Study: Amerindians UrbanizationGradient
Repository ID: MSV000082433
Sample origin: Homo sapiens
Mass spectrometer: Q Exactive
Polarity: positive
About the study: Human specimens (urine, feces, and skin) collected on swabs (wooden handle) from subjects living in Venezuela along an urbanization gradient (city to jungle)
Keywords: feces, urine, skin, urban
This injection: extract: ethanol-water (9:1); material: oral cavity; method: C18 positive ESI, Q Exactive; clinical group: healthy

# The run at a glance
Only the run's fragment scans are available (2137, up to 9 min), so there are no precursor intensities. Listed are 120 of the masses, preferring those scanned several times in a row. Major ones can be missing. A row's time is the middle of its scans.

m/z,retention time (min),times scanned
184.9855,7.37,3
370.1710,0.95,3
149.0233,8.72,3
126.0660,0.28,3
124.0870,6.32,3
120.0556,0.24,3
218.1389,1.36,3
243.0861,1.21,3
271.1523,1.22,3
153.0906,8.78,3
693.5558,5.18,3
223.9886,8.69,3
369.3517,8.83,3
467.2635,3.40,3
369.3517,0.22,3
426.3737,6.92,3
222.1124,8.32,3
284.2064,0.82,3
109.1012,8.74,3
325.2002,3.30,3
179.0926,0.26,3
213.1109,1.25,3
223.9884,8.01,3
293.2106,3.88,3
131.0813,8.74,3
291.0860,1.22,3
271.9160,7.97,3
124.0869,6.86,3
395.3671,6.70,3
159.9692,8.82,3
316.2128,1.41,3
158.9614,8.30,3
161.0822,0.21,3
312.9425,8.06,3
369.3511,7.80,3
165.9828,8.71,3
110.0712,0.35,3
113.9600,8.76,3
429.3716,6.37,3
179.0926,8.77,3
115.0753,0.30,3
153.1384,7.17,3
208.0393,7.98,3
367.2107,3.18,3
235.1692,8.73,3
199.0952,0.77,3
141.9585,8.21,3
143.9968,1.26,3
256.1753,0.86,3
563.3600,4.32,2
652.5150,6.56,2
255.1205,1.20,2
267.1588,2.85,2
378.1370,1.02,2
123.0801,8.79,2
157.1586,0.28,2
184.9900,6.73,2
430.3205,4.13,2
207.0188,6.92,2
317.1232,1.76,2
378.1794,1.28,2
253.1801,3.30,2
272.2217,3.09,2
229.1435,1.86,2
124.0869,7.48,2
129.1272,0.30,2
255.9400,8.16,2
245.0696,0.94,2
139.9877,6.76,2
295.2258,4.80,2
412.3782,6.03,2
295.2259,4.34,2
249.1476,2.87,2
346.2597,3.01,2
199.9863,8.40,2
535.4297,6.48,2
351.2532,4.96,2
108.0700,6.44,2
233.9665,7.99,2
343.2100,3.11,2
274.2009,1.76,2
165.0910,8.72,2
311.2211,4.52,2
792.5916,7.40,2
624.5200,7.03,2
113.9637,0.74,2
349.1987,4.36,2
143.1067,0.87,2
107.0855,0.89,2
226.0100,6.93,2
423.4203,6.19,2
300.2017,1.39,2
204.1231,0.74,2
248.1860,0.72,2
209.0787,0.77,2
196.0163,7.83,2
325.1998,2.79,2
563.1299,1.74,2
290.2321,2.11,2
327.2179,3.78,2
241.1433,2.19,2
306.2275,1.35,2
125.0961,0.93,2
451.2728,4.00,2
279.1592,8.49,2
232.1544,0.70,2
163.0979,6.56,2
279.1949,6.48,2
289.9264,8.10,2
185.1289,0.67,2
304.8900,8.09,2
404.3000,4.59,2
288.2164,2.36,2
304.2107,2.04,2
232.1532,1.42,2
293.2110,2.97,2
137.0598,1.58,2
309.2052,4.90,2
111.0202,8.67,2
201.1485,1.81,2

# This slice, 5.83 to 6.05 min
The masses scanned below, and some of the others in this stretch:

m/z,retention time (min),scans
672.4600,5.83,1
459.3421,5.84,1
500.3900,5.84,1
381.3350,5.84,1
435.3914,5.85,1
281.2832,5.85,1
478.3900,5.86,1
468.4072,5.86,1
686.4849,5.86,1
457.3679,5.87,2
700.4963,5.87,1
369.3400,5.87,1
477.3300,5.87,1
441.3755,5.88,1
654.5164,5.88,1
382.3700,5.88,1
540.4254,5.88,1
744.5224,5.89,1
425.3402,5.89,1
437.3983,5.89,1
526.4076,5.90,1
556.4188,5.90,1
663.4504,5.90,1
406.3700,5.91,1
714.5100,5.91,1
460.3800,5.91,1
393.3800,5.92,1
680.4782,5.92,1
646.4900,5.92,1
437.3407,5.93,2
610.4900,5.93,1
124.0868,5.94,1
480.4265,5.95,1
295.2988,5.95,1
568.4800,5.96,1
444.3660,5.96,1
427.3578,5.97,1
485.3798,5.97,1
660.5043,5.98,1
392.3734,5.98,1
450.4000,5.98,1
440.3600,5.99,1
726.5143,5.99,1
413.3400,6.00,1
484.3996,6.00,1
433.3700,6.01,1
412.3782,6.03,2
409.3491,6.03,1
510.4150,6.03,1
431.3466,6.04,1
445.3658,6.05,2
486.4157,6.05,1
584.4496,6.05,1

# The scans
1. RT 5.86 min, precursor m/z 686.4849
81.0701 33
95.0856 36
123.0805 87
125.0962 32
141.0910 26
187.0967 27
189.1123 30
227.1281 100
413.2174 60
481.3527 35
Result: Tentative composition C37H68NO10+.
Fragment ions:
  481.3527 C28H49O6+
  413.2174 C21H33O8+
  227.1281 C12H19O4+
  189.1123 C9H17O4+
  187.0967 C9H15O4+
  141.0910 C8H13O2+
  125.0962 C8H13O+
  123.0805 C8H11O+
  95.0856 C7H11+
  81.0701 C6H9+

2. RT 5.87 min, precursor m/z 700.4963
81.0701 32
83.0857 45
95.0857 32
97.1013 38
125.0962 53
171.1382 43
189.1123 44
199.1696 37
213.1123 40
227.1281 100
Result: Tentative composition C38H70NO10+.
Fragment ions:
  227.1281 C12H19O4+
  213.1123 C11H17O4+
  199.1696 C12H23O2+
  189.1123 C9H17O4+
  171.1382 C10H19O2+
  125.0962 C8H13O+
  97.1013 C7H13+
  95.0857 C7H11+
  83.0857 C6H11+
  81.0701 C6H9+

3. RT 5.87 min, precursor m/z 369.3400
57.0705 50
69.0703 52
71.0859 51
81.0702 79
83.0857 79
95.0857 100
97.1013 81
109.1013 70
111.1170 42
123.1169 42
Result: Low-mass fragments fit 123.1169 C9H15+, 111.1170 C8H15+, 109.1013 C8H13+, 97.1013 C7H13+, 95.0857 C7H11+, 83.0857 C6H11+, 81.0702 C6H9+, 71.0859 C5H11+, 69.0703 C5H9+, 57.0705 C4H9+. Formula: undetermined. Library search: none.

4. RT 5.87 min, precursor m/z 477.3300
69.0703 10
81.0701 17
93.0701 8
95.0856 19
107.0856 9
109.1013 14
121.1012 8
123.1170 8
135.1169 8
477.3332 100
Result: Low-mass fragments fit 123.1170 C9H15+, 109.1013 C8H13+, 107.0856 C8H11+, 95.0856 C7H11+, 93.0701 C7H9+, 81.0701 C6H9+, 69.0703 C5H9+. Candidate ion formulas, none certain: C27H45N2O5+ 0.12. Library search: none.

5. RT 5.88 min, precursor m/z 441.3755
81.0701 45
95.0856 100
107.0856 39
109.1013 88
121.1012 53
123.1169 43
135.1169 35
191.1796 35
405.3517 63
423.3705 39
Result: Tentative composition C30H49O2+. A better scan would help confirm this. Estimated probability 0.88.
Fragment ions:
  405.3517 C30H45+ (loss of 2 H2O)
  191.1796 C14H23+
  123.1169 C9H15+
  109.1013 C8H13+
  107.0856 C8H11+
  95.0856 C7H11+
  81.0701 C6H9+

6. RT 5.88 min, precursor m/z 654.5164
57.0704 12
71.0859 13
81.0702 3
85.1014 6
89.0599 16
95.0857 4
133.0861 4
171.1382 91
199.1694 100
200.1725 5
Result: Tentative composition C34H72NO10+. A better scan would help confirm this. Estimated probability 0.69.
Fragment ions:
  199.1694 C12H23O2+
  171.1382 C10H19O2+
  95.0857 C7H11+
  85.1014 C6H13+
  71.0859 C5H11+
  57.0704 C4H9+
Ranked candidates for C34H68O10 [M+NH4]+:
  CCCCCCCCCCCCCCCCCC(=O)OCCOCCOCCOCCOCCOCCOCCOCCO: 0.31
  not listed: 0.69

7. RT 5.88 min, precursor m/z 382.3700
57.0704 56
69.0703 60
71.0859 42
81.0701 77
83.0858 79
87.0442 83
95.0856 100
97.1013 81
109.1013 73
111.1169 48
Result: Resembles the [M+H]+ spectrum of FA 22:1 amide (m/z 338.3417); the precursor differs by +C2H4O. 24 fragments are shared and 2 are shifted. So [M+H]+ of C24H47NO2. The formula is firmer than the structure.
Fragment ions:
  111.1169 C8H15+
  109.1013 C8H13+
  97.1013 C7H13+
  95.0856 C7H11+
  83.0858 C6H11+
  81.0701 C6H9+
  71.0859 C5H11+
  69.0703 C5H9+
  57.0704 C4H9+

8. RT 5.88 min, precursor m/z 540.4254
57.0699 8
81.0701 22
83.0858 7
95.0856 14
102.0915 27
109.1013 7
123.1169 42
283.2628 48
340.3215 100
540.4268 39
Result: Likely formula C31H57NO6 ([M+H]+, ion C31H58NO6+). Estimated probability 0.91.
Fragment ions:
  540.4268 precursor
  340.3215 C21H42NO2+
  283.2628 C18H35O2+
  123.1169 C9H15+
  109.1013 C8H13+
  102.0915 C5H12NO+
  95.0856 C7H11+
  83.0858 C6H11+
  81.0701 C6H9+
  57.0699 C4H9+
Ranked candidates for C31H57NO6 [M+H]+:
  CCCCCCCCCCCCCCCC(=O)OCCN1C(C)(C)CC(OC(=O)CCC(=O)O)CC1(C)C (in silico): 0.23
  not listed: 0.77

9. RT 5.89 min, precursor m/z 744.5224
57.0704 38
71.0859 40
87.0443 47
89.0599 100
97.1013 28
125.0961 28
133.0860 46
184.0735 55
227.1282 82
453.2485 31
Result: Low-mass fragments fit 97.1013 C7H13+, 89.0599 C4H9O2+, 87.0443 C4H7O2+, 71.0859 C5H11+, 57.0704 C4H9+. Formula: undetermined. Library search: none.

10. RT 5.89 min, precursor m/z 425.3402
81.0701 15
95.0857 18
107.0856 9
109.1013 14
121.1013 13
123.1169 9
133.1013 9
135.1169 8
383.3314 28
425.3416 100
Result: The ion is C29H45O2+. A better scan would help confirm this. Estimated probability 0.96.
Fragment ions:
  425.3416 precursor
  383.3314 C27H43O+ (loss of C2H2O)
  123.1169 C9H15+
  109.1013 C8H13+
  107.0856 C8H11+
  95.0857 C7H11+
  81.0701 C6H9+

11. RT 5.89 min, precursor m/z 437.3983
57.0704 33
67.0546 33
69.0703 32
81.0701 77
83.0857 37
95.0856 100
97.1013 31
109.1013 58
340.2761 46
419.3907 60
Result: The ion is C28H53O3+. Estimated probability 0.97.
Fragment ions:
  419.3907 C28H51O2+ (loss of H2O)
  109.1013 C8H13+
  97.1013 C7H13+
  95.0856 C7H11+
  83.0857 C6H11+
  81.0701 C6H9+
  69.0703 C5H9+
  67.0546 C5H7+
  57.0704 C4H9+

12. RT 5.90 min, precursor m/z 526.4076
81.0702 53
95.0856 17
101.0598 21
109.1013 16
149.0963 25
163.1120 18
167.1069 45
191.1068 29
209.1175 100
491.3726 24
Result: Likely formula C30H52O6 ([M+NH4]+, ion C30H56NO6+). Estimated probability 0.78.
Fragment ions:
  491.3726 C30H51O5+ (loss of H2O + NH3)
  209.1175 C12H17O3+
  191.1068 C12H15O2+
  167.1069 C10H15O2+
  163.1120 C11H15O+
  149.0963 C10H13O+
  109.1013 C8H13+
  101.0598 C5H9O2+
  95.0856 C7H11+
  81.0702 C6H9+

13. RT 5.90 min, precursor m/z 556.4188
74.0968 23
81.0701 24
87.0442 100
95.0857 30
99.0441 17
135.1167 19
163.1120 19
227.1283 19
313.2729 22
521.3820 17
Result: The ion is C31H58NO7+. Estimated probability 0.99. Class: Glycerolipids.
Fragment ions:
  521.3820 C31H53O6+ (loss of H2O + NH3)
  313.2729 C19H37O3+
  227.1283 C12H19O4+
  163.1120 C11H15O+
  99.0441 C5H7O2+
  95.0857 C7H11+
  87.0442 C4H7O2+
  81.0701 C6H9+

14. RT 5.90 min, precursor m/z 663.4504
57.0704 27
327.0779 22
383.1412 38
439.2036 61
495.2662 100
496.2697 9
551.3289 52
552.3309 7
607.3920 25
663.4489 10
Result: Formula C42H63O4P, ion [M+H]+. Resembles Tris(2,4-di-tert-butylphenyl)phosphate (c1(OP(=O)(Oc2ccc(C(C)(C)C)cc2C(C)(C)C)Oc2ccc(C(C)(C)C)cc2C(C)(C)C)ccc(C(C)(C)C)cc1C(C)(C)C) but not peak for peak; possibly an isomer.
Fragment ions:
  663.4489 precursor
  607.3920 C38H56O4P+ (loss of C4H8)
  551.3289 C34H48O4P+
  495.2662 C30H40O4P+
  439.2036 C26H32O4P+
  383.1412 C22H24O4P+
  327.0779 C18H16O4P+

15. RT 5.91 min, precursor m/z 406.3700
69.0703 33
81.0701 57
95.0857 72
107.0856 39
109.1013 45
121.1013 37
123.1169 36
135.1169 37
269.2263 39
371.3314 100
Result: Likely formula C26H44O2 ([M+NH4]+, ion C26H48NO2+). Estimated probability 0.94.
Fragment ions:
  371.3314 C26H43O+ (loss of H2O + NH3)
  123.1169 C9H15+
  109.1013 C8H13+
  107.0856 C8H11+
  95.0857 C7H11+
  81.0701 C6H9+
  69.0703 C5H9+

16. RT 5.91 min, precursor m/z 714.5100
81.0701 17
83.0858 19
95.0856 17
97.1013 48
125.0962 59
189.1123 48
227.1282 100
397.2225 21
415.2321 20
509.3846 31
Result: Tentative composition C39H72NO10+.
Fragment ions:
  509.3846 C30H53O6+
  415.2321 C21H35O8+
  397.2225 C21H33O7+
  227.1282 C12H19O4+
  189.1123 C9H17O4+
  125.0962 C8H13O+
  97.1013 C7H13+
  95.0856 C7H11+
  83.0858 C6H11+
  81.0701 C6H9+

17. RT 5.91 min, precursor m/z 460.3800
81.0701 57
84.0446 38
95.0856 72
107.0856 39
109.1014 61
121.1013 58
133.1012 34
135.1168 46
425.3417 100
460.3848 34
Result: Tentative composition C29H50NO3+. Estimated probability 0.77.
Fragment ions:
  425.3417 C29H45O2+ (loss of H2O + NH3)
  109.1014 C8H13+
  107.0856 C8H11+
  95.0856 C7H11+
  81.0701 C6H9+

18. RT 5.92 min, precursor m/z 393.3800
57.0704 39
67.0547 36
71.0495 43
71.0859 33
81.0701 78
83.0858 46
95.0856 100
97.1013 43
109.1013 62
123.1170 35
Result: Low-mass fragments fit 123.1170 C9H15+, 109.1013 C8H13+, 97.1013 C7H13+, 95.0856 C7H11+, 83.0858 C6H11+, 81.0701 C6H9+, 71.0859 C5H11+, 71.0495 C4H7O+, 67.0547 C5H7+, 57.0704 C4H9+. Formula: undetermined. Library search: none.

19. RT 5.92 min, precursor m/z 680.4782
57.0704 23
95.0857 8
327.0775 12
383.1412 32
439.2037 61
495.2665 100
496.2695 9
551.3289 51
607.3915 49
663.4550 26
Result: Appears at about the same time as scan 14, and the two masses fit one molecule, C42H63O4P, as [M+H]+ there and [M+NH4]+ here. Likely Tris(2,4-di-tert-butylphenyl)phosphate, CC(C)(C)c1ccc(OP(=O)(Oc2ccc(C(C)(C)C)cc2C(C)(C)C)Oc2ccc(C(C)(C)C)cc2C(C)(C)C)c(C(C)(C)C)c1 (C42H63O4P, [M+NH4]+). Estimated probability 0.84. Class: Organic phosphoric acids and derivatives.
Fragment ions:
  663.4550 C42H64O4P+ (loss of NH3)
  607.3915 C38H56O4P+ (loss of C4H11N)
  551.3289 C34H48O4P+
  495.2665 C30H40O4P+
  439.2037 C26H32O4P+
  383.1412 C22H24O4P+
  327.0775 C18H16O4P+
  95.0857 C7H11+
  57.0704 C4H9+
Ranked candidates for C42H63O4P [M+NH4]+:
  Tris(2,4-di-tert-butylphenyl)phosphate, CC(C)(C)c1ccc(OP(=O)(Oc2ccc(C(C)(C)C)cc2C(C)(C)C)Oc2ccc(C(C)(C)C)cc2C(C)(C)C)c(C(C)(C)C)c1: 0.84
  not listed: 0.16

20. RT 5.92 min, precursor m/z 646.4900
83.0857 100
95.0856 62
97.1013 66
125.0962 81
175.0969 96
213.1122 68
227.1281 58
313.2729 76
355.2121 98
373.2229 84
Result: Tentative composition C35H68NO9+.
Fragment ions:
  373.2229 C19H33O7+
  355.2121 C19H31O6+
  313.2729 C19H37O3+
  227.1281 C12H19O4+
  213.1122 C11H17O4+
  175.0969 C8H15O4+
  125.0962 C8H13O+
  97.1013 C7H13+
  95.0856 C7H11+
  83.0857 C6H11+

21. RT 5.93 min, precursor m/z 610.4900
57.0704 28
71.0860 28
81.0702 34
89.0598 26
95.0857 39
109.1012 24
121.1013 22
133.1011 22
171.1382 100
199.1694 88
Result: Tentative composition C32H68NO9+. Estimated probability 0.59.
Fragment ions:
  199.1694 C12H23O2+
  171.1382 C10H19O2+
  109.1012 C8H13+
  95.0857 C7H11+
  81.0702 C6H9+
  71.0860 C5H11+
  57.0704 C4H9+
Ranked candidates for C32H64O9 [M+NH4]+:
  CCCCCCCCCC(=O)OCCOCCOCCOCCOCCOCCOCCOCCCCCCCC: 0.29
  CCCCCCCCCCOCCOCCOCCOCCOCCOCCOCCOC(=O)CCCCCCC: 0.18
  not listed: 0.53

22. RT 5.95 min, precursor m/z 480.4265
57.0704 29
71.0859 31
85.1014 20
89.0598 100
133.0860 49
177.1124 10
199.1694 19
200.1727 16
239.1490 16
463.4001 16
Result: Likely formula C26H54O6 ([M+NH4]+, ion C26H58NO6+). Estimated probability 0.97.
Fragment ions:
  463.4001 C26H55O6+ (loss of NH3)
  239.1490 C10H23O6+
  199.1694 C12H23O2+
  85.1014 C6H13+
  71.0859 C5H11+
  57.0704 C4H9+
Ranked candidates for C26H54O6 [M+NH4]+:
  2-[2-[2-[2-(2-hexadecoxyethoxy)ethoxy]ethoxy]ethoxy]ethanol, CCCCCCCCCCCCCCCCOCCOCCOCCOCCOCCO: 0.48
  not listed: 0.52

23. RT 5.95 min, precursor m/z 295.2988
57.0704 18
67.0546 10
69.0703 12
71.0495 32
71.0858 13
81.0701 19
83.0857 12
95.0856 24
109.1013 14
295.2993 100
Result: Tentative composition C20H39O+. Estimated probability 0.63.
Fragment ions:
  295.2993 precursor
  109.1013 C8H13+
  95.0856 C7H11+
  83.0857 C6H11+
  81.0701 C6H9+
  71.0858 C5H11+
  71.0495 C4H7O+
  69.0703 C5H9+
  67.0546 C5H7+
  57.0704 C4H9+

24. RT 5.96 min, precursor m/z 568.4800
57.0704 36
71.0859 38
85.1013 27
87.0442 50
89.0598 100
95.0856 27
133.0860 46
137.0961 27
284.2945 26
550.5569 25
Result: Tentative composition C30H66NO8+. A better scan would help confirm this. Estimated probability 0.88.
Fragment ions:
  284.2945 C18H38NO+
  137.0961 C9H13O+
  95.0856 C7H11+
  87.0442 C4H7O2+
  85.1013 C6H13+
  71.0859 C5H11+
  57.0704 C4H9+

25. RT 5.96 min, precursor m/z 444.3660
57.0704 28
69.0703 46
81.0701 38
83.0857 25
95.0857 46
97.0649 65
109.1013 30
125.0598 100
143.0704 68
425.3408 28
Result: Likely formula C25H46O5 ([M+NH4]+, ion C25H50NO5+). Estimated probability 0.96.
Fragment ions:
  143.0704 C7H11O3+
  125.0598 C7H9O2+
  109.1013 C8H13+
  97.0649 C6H9O+
  95.0857 C7H11+
  83.0857 C6H11+
  81.0701 C6H9+
  69.0703 C5H9+
  57.0704 C4H9+

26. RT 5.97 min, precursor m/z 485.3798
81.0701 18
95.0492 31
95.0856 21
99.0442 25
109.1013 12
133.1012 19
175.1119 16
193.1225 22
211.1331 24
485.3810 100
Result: Likely formula C26H54O6 ([M+Na]+, ion C26H54NaO6+). This ion alone may not settle the call. Estimated probability 0.79.
Fragment ions:
  485.3810 precursor
  211.1331 C12H19O3+
  193.1225 C12H17O2+
  175.1119 C12H15O+
  109.1013 C8H13+
  99.0442 C5H7O2+
  95.0856 C7H11+
  95.0492 C6H7O+
  81.0701 C6H9+

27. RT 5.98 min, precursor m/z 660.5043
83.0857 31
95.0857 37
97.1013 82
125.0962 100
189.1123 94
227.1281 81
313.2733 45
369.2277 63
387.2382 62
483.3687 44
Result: Tentative composition C36H70NO9+.
Fragment ions:
  483.3687 C28H51O6+
  387.2382 C20H35O7+
  313.2733 C19H37O3+
  227.1281 C12H19O4+
  189.1123 C9H17O4+
  125.0962 C8H13O+
  97.1013 C7H13+
  95.0857 C7H11+
  83.0857 C6H11+

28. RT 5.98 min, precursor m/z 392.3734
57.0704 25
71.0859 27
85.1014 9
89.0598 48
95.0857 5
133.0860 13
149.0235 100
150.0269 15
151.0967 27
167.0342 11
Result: The ion is C22H50NO4+. Estimated probability 0.97.
Fragment ions:
  151.0967 C6H15O4+
  95.0857 C7H11+
  85.1014 C6H13+
  71.0859 C5H11+
  57.0704 C4H9+

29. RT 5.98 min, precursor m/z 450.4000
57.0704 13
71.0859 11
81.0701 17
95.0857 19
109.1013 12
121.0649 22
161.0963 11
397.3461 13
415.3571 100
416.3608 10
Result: Low-mass fragments fit 109.1013 C8H13+, 95.0857 C7H11+, 81.0701 C6H9+, 71.0859 C5H11+, 57.0704 C4H9+. Formula: undetermined. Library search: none.

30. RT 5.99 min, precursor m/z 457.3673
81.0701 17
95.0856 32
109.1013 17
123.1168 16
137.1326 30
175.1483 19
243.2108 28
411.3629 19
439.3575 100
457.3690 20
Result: Level 3: related to the [M+H]+ ion of 22-hydroxy-7-hopanone, CC(C)(O)C1CCC2(C)C1CCC1(C)C2CCC2C3(C)CCCC(C)(C)C3CC(=O)C21C, with +O -H2 (+13.9793 Da). (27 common, 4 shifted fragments) Likely C30H48O3, observed as [M+H]+. The scaffold is a hypothesis.
Fragment ions:
  457.3690 precursor
  439.3575 C30H47O2+ (loss of H2O)
  243.2108 C18H27+
  175.1483 C13H19+
  137.1326 C10H17+
  123.1168 C9H15+
  109.1013 C8H13+
  95.0856 C7H11+
  81.0701 C6H9+

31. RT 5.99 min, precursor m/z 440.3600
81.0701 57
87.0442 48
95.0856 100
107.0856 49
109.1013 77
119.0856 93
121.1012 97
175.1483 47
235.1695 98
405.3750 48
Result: Low-mass fragments fit 119.0856 C9H11+, 109.1013 C8H13+, 107.0856 C8H11+, 95.0856 C7H11+, 87.0442 C4H7O2+, 81.0701 C6H9+. Formula: undetermined. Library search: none.

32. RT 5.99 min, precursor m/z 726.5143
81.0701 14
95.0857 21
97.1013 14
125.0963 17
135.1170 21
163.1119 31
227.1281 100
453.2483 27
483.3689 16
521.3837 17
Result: Likely formula C40H68O10 ([M+NH4]+, ion C40H72NO10+). Estimated probability 0.81.
Fragment ions:
  521.3837 C31H53O6+
  483.3689 C28H51O6+
  453.2483 C24H37O8+
  227.1281 C12H19O4+
  163.1119 C11H15O+
  125.0963 C8H13O+
  97.1013 C7H13+
  95.0857 C7H11+
  81.0701 C6H9+

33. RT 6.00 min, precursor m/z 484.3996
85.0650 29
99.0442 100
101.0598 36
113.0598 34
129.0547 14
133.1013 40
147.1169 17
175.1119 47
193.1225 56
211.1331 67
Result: Likely formula C28H50O5 ([M+NH4]+, ion C28H54NO5+). Estimated probability 0.96.
Fragment ions:
  211.1331 C12H19O3+
  193.1225 C12H17O2+
  175.1119 C12H15O+
  147.1169 C11H15+
  129.0547 C6H9O3+
  113.0598 C6H9O2+
  101.0598 C5H9O2+
  99.0442 C5H7O2+
  85.0650 C5H9O+

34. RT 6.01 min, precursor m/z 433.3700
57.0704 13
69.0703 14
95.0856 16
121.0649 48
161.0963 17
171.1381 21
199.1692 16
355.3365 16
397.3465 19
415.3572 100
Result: Tentative composition C28H49O3+. This ion alone may not settle the call. Estimated probability 0.83.
Fragment ions:
  415.3572 C28H47O2+ (loss of H2O)
  397.3465 C28H45O+ (loss of 2 H2O)
  355.3365 C26H43+ (loss of C2H6O3)
  199.1692 C12H23O2+
  171.1381 C10H19O2+
  161.0963 C11H13O+
  121.0649 C8H9O+
  95.0856 C7H11+
  69.0703 C5H9+
  57.0704 C4H9+

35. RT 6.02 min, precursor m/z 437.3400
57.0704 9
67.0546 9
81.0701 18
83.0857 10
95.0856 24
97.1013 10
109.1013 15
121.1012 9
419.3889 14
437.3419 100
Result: The ion is C30H45O2+. Estimated probability 0.95.
Fragment ions:
  437.3419 precursor
  109.1013 C8H13+
  97.1013 C7H13+
  95.0856 C7H11+
  83.0857 C6H11+
  81.0701 C6H9+
  67.0546 C5H7+
  57.0704 C4H9+

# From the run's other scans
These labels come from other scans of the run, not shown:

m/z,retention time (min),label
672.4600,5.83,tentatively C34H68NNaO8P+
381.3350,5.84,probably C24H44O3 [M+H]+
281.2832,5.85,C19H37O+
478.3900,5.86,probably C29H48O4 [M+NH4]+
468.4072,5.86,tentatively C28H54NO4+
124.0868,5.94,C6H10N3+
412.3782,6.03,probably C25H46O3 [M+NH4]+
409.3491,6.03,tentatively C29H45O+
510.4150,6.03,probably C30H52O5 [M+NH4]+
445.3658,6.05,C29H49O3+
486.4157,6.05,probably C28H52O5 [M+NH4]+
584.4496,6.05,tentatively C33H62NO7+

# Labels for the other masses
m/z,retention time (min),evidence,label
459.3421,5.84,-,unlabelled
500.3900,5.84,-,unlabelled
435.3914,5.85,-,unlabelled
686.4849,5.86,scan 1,tentatively C37H68NO10+
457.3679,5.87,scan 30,probably C30H48O3 [M+H]+
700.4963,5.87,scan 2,tentatively C38H70NO10+
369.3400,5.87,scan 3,unlabelled
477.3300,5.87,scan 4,unlabelled
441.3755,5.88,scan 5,tentatively C30H49O2+
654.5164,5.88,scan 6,tentatively C34H72NO10+
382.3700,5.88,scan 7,probably C24H47NO2 [M+H]+
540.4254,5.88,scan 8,probably C31H57NO6 [M+H]+
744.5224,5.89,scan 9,unlabelled
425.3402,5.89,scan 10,probably C29H45O2+
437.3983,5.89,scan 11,C28H53O3+
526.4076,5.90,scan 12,probably C30H52O6 [M+NH4]+
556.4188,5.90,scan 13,C31H58NO7+
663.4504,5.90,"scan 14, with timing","probably [M+H]+ of the molecule that gives 680.4782 (likely Tris(2,4-di-tert-butylphenyl)phosphate), usually a lab contaminant"
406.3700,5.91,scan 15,probably C26H44O2 [M+NH4]+
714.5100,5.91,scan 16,tentatively C39H72NO10+
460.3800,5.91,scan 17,tentatively C29H50NO3+
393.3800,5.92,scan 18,unlabelled
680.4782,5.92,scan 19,"likely Tris(2,4-di-tert-butylphenyl)phosphate, C42H63O4P [M+NH4]+, usually a lab contaminant"
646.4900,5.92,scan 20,tentatively C35H68NO9+
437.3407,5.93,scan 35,C30H45O2+
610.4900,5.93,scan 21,tentatively C32H68NO9+
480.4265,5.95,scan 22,probably C26H54O6 [M+NH4]+
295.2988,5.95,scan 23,tentatively C20H39O+
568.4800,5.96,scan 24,tentatively C30H66NO8+
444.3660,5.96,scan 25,probably C25H46O5 [M+NH4]+
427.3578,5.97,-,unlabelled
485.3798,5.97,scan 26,probably C26H54O6 [M+Na]+
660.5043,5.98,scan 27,tentatively C36H70NO9+
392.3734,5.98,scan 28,C22H50NO4+
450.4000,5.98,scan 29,unlabelled
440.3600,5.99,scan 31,unlabelled
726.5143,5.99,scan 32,probably C40H68O10 [M+NH4]+
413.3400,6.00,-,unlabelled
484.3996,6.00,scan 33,probably C28H50O5 [M+NH4]+
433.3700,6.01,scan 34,tentatively C28H49O3+
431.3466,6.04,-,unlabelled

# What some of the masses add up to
- At 5.92 min, 2 masses probably come from one molecule, likely Tris(2,4-di-tert-butylphenyl)phosphate (C42H63O4P), usually a lab contaminant: 680.4782 [M+NH4]+ and 663.4504 [M+H]+.